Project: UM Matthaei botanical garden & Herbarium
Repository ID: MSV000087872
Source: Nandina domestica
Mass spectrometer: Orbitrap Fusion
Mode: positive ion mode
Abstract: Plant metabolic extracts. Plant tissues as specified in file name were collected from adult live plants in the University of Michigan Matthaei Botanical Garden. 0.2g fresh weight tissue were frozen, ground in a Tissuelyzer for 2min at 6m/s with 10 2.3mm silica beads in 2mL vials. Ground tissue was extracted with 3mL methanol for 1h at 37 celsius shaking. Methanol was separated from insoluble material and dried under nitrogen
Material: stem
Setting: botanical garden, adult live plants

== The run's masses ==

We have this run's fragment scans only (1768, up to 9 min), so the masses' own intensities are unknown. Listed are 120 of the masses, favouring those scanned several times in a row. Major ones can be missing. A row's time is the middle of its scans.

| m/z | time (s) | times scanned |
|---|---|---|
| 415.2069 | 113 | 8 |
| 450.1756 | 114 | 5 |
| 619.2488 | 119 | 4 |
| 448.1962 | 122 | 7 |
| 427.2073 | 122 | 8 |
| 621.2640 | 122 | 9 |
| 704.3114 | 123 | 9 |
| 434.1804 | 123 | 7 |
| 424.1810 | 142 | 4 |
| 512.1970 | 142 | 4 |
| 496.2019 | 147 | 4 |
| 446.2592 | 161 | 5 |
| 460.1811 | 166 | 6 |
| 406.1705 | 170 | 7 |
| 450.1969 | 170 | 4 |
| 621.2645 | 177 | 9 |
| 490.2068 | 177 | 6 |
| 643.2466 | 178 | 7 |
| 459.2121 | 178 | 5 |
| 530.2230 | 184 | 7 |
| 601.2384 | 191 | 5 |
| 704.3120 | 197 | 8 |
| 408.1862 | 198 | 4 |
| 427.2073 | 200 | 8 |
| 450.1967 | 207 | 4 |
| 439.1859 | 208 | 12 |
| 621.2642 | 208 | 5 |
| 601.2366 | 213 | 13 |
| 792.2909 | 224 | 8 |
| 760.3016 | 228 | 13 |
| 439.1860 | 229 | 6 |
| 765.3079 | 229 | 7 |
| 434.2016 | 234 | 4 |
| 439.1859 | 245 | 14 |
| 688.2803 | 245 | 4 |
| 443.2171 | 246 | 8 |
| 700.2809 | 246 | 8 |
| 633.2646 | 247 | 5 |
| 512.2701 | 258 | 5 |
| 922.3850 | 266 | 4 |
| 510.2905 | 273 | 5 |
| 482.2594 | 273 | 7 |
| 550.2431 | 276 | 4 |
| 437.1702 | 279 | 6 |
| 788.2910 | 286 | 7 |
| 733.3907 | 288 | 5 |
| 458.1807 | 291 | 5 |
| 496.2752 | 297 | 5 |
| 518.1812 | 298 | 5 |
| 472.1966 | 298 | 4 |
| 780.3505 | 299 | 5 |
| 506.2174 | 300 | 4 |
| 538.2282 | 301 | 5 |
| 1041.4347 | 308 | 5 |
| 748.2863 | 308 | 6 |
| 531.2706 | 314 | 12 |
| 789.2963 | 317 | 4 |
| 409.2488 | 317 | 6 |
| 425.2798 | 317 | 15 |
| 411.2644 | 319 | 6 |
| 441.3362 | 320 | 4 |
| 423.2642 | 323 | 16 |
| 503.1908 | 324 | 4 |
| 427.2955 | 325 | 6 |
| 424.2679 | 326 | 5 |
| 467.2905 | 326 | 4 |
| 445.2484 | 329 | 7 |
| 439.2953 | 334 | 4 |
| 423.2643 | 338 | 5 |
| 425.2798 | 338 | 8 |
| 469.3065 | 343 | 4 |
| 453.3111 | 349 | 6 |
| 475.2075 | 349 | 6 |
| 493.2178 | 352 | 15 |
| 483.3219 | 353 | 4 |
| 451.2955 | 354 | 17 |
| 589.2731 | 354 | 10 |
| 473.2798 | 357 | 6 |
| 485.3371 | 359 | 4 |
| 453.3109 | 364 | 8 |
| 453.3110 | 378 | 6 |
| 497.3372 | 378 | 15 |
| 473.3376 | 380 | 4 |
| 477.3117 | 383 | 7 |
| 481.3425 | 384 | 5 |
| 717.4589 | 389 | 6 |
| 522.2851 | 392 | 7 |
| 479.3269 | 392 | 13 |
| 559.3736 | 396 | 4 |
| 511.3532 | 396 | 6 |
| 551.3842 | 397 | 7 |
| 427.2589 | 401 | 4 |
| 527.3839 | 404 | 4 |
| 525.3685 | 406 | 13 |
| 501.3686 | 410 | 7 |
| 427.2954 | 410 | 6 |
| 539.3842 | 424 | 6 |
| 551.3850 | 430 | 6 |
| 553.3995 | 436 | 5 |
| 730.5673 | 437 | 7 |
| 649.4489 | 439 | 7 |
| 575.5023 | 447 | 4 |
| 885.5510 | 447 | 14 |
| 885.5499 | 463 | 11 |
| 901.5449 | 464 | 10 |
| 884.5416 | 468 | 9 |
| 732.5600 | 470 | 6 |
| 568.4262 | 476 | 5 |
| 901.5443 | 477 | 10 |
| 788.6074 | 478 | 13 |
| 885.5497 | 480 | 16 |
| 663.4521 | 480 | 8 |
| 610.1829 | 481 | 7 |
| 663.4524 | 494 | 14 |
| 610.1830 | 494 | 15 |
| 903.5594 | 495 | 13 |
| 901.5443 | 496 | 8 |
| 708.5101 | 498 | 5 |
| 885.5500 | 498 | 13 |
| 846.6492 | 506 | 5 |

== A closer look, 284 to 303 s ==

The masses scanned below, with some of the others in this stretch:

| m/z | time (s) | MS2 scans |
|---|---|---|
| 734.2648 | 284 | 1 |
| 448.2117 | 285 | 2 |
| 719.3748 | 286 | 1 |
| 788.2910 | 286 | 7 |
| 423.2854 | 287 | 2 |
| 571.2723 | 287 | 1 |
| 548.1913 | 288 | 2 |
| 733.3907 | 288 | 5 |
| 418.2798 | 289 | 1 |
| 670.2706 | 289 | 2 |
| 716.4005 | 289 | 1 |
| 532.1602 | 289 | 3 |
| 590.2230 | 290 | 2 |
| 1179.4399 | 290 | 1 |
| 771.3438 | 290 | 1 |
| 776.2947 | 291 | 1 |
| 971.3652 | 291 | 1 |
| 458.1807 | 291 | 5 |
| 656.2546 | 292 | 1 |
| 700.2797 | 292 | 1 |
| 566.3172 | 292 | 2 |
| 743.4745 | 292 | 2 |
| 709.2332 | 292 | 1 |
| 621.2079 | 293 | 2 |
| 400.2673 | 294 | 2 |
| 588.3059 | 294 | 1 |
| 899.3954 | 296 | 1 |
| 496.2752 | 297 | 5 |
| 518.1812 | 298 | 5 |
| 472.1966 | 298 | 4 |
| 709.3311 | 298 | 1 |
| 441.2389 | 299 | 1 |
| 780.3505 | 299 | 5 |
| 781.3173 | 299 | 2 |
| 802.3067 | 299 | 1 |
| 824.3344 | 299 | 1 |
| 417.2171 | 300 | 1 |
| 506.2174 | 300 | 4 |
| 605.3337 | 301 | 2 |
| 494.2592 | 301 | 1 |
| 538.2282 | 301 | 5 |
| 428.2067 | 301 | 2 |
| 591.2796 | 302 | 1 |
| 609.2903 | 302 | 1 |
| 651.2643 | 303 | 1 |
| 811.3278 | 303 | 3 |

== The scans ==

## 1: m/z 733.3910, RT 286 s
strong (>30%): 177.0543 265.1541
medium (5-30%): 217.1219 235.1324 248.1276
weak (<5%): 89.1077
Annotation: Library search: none. No confident formula.

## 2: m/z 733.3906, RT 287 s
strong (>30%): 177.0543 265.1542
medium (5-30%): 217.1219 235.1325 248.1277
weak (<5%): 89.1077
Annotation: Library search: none. Candidate ion formulas, none certain: C38H57N2O12+ 0.28.

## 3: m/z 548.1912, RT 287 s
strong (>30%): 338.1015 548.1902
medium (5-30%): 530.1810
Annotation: Ion C30H30NO9+, likely [M+H]+ of C30H29NO9; structure open.
Chance of each structure for C30H29NO9 [M+H]+:
COc1cc(C2Oc3ccc4c(=O)c5c(O)cc6c(c5n(C)c4c3OC2CO)C=CC(C)(C)O6)cc(OC)c1O, p=0.21
something else, p=0.79
Assigned peaks:
m/z 548.1902 precursor
m/z 530.1810 C30H28NO8+ (H2O lost)
m/z 338.1015 C19H16NO5+

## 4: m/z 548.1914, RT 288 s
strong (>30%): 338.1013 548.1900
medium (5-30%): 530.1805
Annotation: Ion C30H30NO9+, likely [M+H]+ of C30H29NO9; structure open.
Chance of each structure for C30H29NO9 [M+H]+:
COc1cc(C2Oc3ccc4c(=O)c5c(O)cc6c(c5n(C)c4c3OC2CO)C=CC(C)(C)O6)cc(OC)c1O, p=0.21
something else, p=0.79
Assigned peaks:
m/z 548.1900 precursor
m/z 530.1805 C30H28NO8+ (H2O lost)
m/z 338.1013 C19H16NO5+

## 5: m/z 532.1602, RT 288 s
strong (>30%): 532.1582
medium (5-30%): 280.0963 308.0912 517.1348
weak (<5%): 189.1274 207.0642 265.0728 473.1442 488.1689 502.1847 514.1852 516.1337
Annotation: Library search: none. Candidate ion formulas, none certain: C29H26NO9+ 0.78. The first would be C29H25NO9 as [M+H]+. Under C29H26NO9+: fragments: 488.1689 C28H26NO7+, 308.0912 C18H14NO4+, 280.0963 C17H14NO3+, 189.1274 C13H17O+. Mass differences fit CO2 to 488.1689.

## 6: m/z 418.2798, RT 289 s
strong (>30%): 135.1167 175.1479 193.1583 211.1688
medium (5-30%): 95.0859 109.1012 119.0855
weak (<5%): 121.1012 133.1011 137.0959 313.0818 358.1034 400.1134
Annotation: Ion C21H40NO7+, likely [M+NH4]+ of C21H36O7; structure open.
Assigned peaks:
m/z 211.1688 C13H23O2+
m/z 193.1583 C13H21O+
m/z 175.1479 C13H19+
m/z 135.1167 C10H15+
m/z 133.1011 C10H13+
m/z 119.0855 C9H11+
m/z 109.1012 C8H13+
m/z 95.0859 C7H11+

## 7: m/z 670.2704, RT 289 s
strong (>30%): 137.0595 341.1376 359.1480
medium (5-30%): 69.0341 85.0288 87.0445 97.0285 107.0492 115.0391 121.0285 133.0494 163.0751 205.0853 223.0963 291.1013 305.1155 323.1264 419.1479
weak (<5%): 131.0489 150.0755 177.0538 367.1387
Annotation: [M+NH4]+ of C31H40O15; a weak lead is Matairesinol 4'-[apiosyl-(1->2)-glucoside], COc1cc(CC2C(=O)OCC2Cc2ccc(OC3OC(CO)C(O)C(O)C3OC3OCC(O)(CO)C3O)c(OC)c2)ccc1O or something close to it. Class: Lignan glycosides.
Assigned peaks:
m/z 367.1387 C18H23O8+
m/z 359.1480 C20H23O6+
m/z 341.1376 C20H21O5+
m/z 323.1264 C20H19O4+
m/z 291.1013 C19H15O3+
m/z 223.0963 C12H15O4+
m/z 205.0853 C12H13O3+
m/z 163.0751 C10H11O2+
m/z 150.0755 C5H12NO4+
m/z 137.0595 C8H9O2+
m/z 133.0494 C5H9O4+
m/z 121.0285 C7H5O2+
m/z 115.0391 C5H7O3+
m/z 107.0492 C7H7O+
m/z 97.0285 C5H5O2+
m/z 87.0445 C4H7O2+
m/z 85.0288 C4H5O2+
m/z 69.0341 C4H5O+

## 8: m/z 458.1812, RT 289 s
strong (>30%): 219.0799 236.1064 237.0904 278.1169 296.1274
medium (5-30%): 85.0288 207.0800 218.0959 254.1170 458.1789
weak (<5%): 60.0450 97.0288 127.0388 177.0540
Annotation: Ion C24H28NO8+, likely [M+H]+ of C24H27NO8; structure open.
Assigned peaks:
m/z 458.1789 precursor
m/z 296.1274 C18H18NO3+ (C6H10O5 lost)
m/z 278.1169 C18H16NO2+ (C6H12O6 lost)
m/z 254.1170 C16H16NO2+
m/z 237.0904 C16H13O2+
m/z 236.1064 C16H14NO+
m/z 219.0799 C16H11O+
m/z 218.0959 C16H12N+
m/z 207.0800 C15H11O+
m/z 85.0288 C4H5O2+
m/z 60.0450 C2H6NO+

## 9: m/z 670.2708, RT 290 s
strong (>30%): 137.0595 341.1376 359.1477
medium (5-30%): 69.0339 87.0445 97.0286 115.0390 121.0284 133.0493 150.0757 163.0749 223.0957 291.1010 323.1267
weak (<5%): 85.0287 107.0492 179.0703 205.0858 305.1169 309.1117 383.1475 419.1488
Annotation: [M+NH4]+ of C31H40O15; a weak lead is Matairesinol 4'-[apiosyl-(1->2)-glucoside], COc1cc(CC2C(=O)OCC2Cc2ccc(OC3OC(CO)C(O)C(O)C3OC3OCC(O)(CO)C3O)c(OC)c2)ccc1O or something close to it. Class: Lignan glycosides.
Assigned peaks:
m/z 359.1477 C20H23O6+
m/z 341.1376 C20H21O5+
m/z 323.1267 C20H19O4+
m/z 305.1169 C20H17O3+
m/z 291.1010 C19H15O3+
m/z 223.0957 C12H15O4+
m/z 163.0749 C10H11O2+
m/z 150.0757 C5H12NO4+
m/z 137.0595 C8H9O2+
m/z 133.0493 C5H9O4+
m/z 121.0284 C7H5O2+
m/z 115.0390 C5H7O3+
m/z 107.0492 C7H7O+
m/z 97.0286 C5H5O2+
m/z 87.0445 C4H7O2+
m/z 85.0287 C4H5O2+
m/z 69.0339 C4H5O+

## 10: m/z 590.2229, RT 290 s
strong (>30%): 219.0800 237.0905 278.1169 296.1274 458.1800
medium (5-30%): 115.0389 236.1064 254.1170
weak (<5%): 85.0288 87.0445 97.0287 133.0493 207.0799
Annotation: Best ion formula, uncertain: C29H36NO12+.
Assigned peaks:
m/z 458.1800 C24H28NO8+ (C5H8O4 lost)
m/z 296.1274 C18H18NO3+
m/z 278.1169 C18H16NO2+
m/z 254.1170 C16H16NO2+
m/z 237.0905 C16H13O2+
m/z 236.1064 C16H14NO+
m/z 219.0800 C16H11O+
m/z 207.0799 C15H11O+
m/z 133.0493 C5H9O4+
m/z 115.0389 C5H7O3+
m/z 87.0445 C4H7O2+

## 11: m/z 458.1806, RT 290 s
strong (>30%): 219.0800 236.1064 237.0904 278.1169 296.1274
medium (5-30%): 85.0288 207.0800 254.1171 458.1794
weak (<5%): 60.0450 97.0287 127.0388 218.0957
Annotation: Ion formula C24H28NO8+; adduct and structure open.
Assigned peaks:
m/z 458.1794 precursor
m/z 296.1274 C18H18NO3+ (C6H10O5 lost)
m/z 278.1169 C18H16NO2+ (C6H12O6 lost)
m/z 254.1171 C16H16NO2+
m/z 237.0904 C16H13O2+
m/z 236.1064 C16H14NO+
m/z 219.0800 C16H11O+
m/z 218.0957 C16H12N+
m/z 207.0800 C15H11O+
m/z 127.0388 C6H7O3+
m/z 85.0288 C4H5O2+

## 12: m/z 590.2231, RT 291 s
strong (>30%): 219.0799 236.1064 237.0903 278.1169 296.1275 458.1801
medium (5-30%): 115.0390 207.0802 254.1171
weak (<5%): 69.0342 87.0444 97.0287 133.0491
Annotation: Best ion formula, uncertain: C29H36NO12+.
Assigned peaks:
m/z 458.1801 C24H28NO8+ (C5H8O4 lost)
m/z 296.1275 C18H18NO3+
m/z 278.1169 C18H16NO2+
m/z 254.1171 C16H16NO2+
m/z 237.0903 C16H13O2+
m/z 236.1064 C16H14NO+
m/z 219.0799 C16H11O+
m/z 207.0802 C15H11O+
m/z 115.0390 C5H7O3+

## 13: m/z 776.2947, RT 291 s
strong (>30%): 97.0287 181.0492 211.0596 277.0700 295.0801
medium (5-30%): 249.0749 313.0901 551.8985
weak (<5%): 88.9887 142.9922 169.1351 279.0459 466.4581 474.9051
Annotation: Ion C34H50NO19+, likely [M+NH4]+ of C34H46O19; structure open. Class: Tannins.
Chance of each structure for C34H46O19 [M+NH4]+:
COc1cc(C(=O)OCC2(O)COC(OC3C(OCCc4ccc(O)cc4)OC(CO)C(OC4OC(C)C(O)C(O)C4O)C3O)C2O)cc(OC)c1O (in silico), p=0.18
COc1cc(C(=O)OCC2(O)COC(OC3C(OCCc4ccc(O)cc4)OC(CO)C(O)C3OC3OC(C)C(O)C(O)C3O)C2O)cc(OC)c1O (in silico), p=0.04
something else, p=0.78
Assigned peaks:
m/z 295.0801 C14H15O7+
m/z 277.0700 C14H13O6+
m/z 249.0749 C13H13O5+
m/z 211.0596 C10H11O5+
m/z 181.0492 C9H9O4+
m/z 97.0287 C5H5O2+

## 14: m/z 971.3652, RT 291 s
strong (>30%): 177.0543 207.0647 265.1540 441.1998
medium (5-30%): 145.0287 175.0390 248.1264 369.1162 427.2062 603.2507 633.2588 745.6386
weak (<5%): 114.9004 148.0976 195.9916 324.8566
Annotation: Best ion formula, uncertain: C50H60NaO18+. This ion alone may not settle the call.
Assigned peaks:
m/z 603.2507 C24H43O17+
m/z 427.2062 C32H27O+
m/z 369.1162 C15H22NaO9+
m/z 207.0647 C11H11O4+
m/z 175.0390 C10H7O3+
m/z 145.0287 C9H5O2+

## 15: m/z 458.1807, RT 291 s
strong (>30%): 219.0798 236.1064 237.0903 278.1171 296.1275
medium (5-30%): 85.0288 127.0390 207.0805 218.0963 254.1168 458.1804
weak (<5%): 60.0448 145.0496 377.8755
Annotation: Ion formula C24H28NO8+; adduct and structure open.
Assigned peaks:
m/z 458.1804 precursor
m/z 296.1275 C18H18NO3+ (C6H10O5 lost)
m/z 278.1171 C18H16NO2+ (C6H12O6 lost)
m/z 254.1168 C16H16NO2+
m/z 237.0903 C16H13O2+
m/z 236.1064 C16H14NO+
m/z 219.0798 C16H11O+
m/z 218.0963 C16H12N+
m/z 207.0805 C15H11O+
m/z 145.0496 C6H9O4+
m/z 127.0390 C6H7O3+
m/z 85.0288 C4H5O2+

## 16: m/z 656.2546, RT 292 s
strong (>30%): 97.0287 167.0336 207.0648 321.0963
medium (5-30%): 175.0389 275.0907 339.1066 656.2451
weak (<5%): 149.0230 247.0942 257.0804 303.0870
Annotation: Ion C30H42NO15+, likely [M+NH4]+ of C30H38O15; structure open. Class: Cinnamic acids and derivatives.
Chance of each structure for C30H38O15 [M+NH4]+:
COc1cc(C=CC(=O)OCC2(O)COC(OCC3OC(OCCc4ccc(O)cc4)C(O)C(O)C3O)C2O)cc(OC)c1O (in silico), p=0.12
COc1cc(C=CC(=O)OCC2(O)COC(OC3C(OCCc4ccc(O)cc4)OC(CO)C(O)C3O)C2O)cc(OC)c1O (in silico), p=0.04
something else, p=0.84
Assigned peaks:
m/z 339.1066 C16H19O8+
m/z 321.0963 C16H17O7+
m/z 303.0870 C16H15O6+
m/z 275.0907 C15H15O5+
m/z 257.0804 C15H13O4+
m/z 207.0648 C11H11O4+
m/z 175.0389 C10H7O3+
m/z 167.0336 C8H7O4+
m/z 97.0287 C5H5O2+

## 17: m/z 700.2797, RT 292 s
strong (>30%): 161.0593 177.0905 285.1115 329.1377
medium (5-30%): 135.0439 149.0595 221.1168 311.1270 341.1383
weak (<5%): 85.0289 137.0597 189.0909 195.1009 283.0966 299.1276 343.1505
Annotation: Ion C32H46NO16+, likely [M+NH4]+ of C32H42O16; structure open. Class: 2-arylbenzofuran flavonoids.
Assigned peaks:
m/z 341.1383 C20H21O5+
m/z 329.1377 C19H21O5+
m/z 311.1270 C19H19O4+
m/z 285.1115 C17H17O4+
m/z 283.0966 C17H15O4+
m/z 221.1168 C13H17O3+
m/z 195.1009 C11H15O3+
m/z 177.0905 C11H13O2+
m/z 161.0593 C10H9O2+
m/z 149.0595 C9H9O2+
m/z 135.0439 C8H7O2+
m/z 85.0289 C4H5O2+

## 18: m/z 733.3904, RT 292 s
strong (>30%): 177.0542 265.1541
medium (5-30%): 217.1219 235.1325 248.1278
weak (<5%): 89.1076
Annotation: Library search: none. Candidate ion formulas, none certain: C38H57N2O12+ 0.24.

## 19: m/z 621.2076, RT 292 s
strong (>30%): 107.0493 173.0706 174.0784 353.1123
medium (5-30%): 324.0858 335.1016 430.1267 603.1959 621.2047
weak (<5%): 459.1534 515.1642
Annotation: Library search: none. Candidate ion formulas, none certain: C32H33N2O11+ 0.64. The first would be C32H32N2O11 as [M+H]+. Under C32H33N2O11+: fragment formulas: 603.1959 C32H31N2O10+, 459.1534 C26H23N2O6+, 430.1267 C25H20NO6+, 353.1123 C19H17N2O5+, 335.1016 C19H15N2O4+, 324.0858 C18H14NO5+, 173.0706 C10H9N2O+, 107.0493 C7H7O+.

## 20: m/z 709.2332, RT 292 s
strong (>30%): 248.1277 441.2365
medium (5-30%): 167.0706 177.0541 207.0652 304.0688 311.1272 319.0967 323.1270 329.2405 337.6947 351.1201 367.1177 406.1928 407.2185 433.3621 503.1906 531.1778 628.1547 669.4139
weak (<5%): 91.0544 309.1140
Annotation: Best ion formula, uncertain: C31H42NaO17+. A better scan would help confirm this.

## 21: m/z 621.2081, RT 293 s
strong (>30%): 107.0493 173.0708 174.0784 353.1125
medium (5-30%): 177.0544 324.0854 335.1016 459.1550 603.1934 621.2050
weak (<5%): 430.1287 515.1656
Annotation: Best ion formula, uncertain: C30H35O14+. What was isolated is the M+2 isotope of that ion.

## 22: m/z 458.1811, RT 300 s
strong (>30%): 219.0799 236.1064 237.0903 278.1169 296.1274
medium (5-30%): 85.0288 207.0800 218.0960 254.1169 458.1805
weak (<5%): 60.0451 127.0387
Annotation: Ion C24H28NO8+, likely [M+H]+ of C24H27NO8; structure open.
Assigned peaks:
m/z 458.1805 precursor
m/z 296.1274 C18H18NO3+ (C6H10O5 lost)
m/z 278.1169 C18H16NO2+ (C6H12O6 lost)
m/z 254.1169 C16H16NO2+
m/z 237.0903 C16H13O2+
m/z 236.1064 C16H14NO+
m/z 219.0799 C16H11O+
m/z 218.0960 C16H12N+
m/z 207.0800 C15H11O+
m/z 127.0387 C6H7O3+
m/z 85.0288 C4H5O2+

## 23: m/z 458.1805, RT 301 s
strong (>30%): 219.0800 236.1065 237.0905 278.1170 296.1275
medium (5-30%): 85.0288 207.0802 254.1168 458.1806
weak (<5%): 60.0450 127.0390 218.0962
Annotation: Ion C24H28NO8+, likely [M+H]+ of C24H27NO8; structure open.
Assigned peaks:
m/z 458.1806 precursor
m/z 296.1275 C18H18NO3+ (C6H10O5 lost)
m/z 278.1170 C18H16NO2+ (C6H12O6 lost)
m/z 254.1168 C16H16NO2+
m/z 237.0905 C16H13O2+
m/z 236.1065 C16H14NO+
m/z 219.0800 C16H11O+
m/z 218.0962 C16H12N+
m/z 207.0802 C15H11O+
m/z 85.0288 C4H5O2+
m/z 60.0450 C2H6NO+

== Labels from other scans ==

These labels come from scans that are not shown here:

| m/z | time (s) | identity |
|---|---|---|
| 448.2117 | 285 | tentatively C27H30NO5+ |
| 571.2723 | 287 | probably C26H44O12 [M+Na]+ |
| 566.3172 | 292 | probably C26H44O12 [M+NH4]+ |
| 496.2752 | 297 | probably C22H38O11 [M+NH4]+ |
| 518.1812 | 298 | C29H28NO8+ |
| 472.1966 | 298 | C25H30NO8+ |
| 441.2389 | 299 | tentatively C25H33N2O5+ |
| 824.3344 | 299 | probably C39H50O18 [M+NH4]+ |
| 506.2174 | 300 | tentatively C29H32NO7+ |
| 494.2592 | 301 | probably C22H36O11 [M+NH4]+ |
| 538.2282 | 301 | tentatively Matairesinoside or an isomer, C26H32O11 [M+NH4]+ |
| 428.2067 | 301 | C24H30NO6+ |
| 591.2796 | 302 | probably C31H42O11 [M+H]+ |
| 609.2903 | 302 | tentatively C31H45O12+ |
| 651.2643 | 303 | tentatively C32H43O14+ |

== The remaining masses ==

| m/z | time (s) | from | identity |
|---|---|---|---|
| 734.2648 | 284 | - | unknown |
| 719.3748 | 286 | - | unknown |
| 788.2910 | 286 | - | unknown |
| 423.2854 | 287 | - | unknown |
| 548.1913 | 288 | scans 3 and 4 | probably C30H29NO9 [M+H]+ |
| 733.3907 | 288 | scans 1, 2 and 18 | unknown |
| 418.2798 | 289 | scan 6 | probably C21H36O7 [M+NH4]+ |
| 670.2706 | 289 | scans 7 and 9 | tentatively Matairesinol 4'-[apiosyl-(1->2)-glucoside] or an isomer, C31H40O15 [M+NH4]+ |
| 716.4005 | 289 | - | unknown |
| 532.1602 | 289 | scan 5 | unknown |
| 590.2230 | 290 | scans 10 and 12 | tentatively C29H36NO12+ |
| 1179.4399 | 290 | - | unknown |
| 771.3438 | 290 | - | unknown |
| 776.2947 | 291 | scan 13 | probably C34H46O19 [M+NH4]+ |
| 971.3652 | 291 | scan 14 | tentatively C50H60NaO18+ |
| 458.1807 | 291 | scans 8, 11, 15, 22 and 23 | probably C24H27NO8 [M+H]+ |
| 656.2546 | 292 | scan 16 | probably C30H38O15 [M+NH4]+ |
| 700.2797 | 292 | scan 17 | probably C32H42O16 [M+NH4]+ |
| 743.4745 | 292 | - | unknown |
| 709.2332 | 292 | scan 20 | tentatively C31H42NaO17+ |
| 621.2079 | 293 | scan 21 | perhaps an isotope peak of C30H35O14+ |
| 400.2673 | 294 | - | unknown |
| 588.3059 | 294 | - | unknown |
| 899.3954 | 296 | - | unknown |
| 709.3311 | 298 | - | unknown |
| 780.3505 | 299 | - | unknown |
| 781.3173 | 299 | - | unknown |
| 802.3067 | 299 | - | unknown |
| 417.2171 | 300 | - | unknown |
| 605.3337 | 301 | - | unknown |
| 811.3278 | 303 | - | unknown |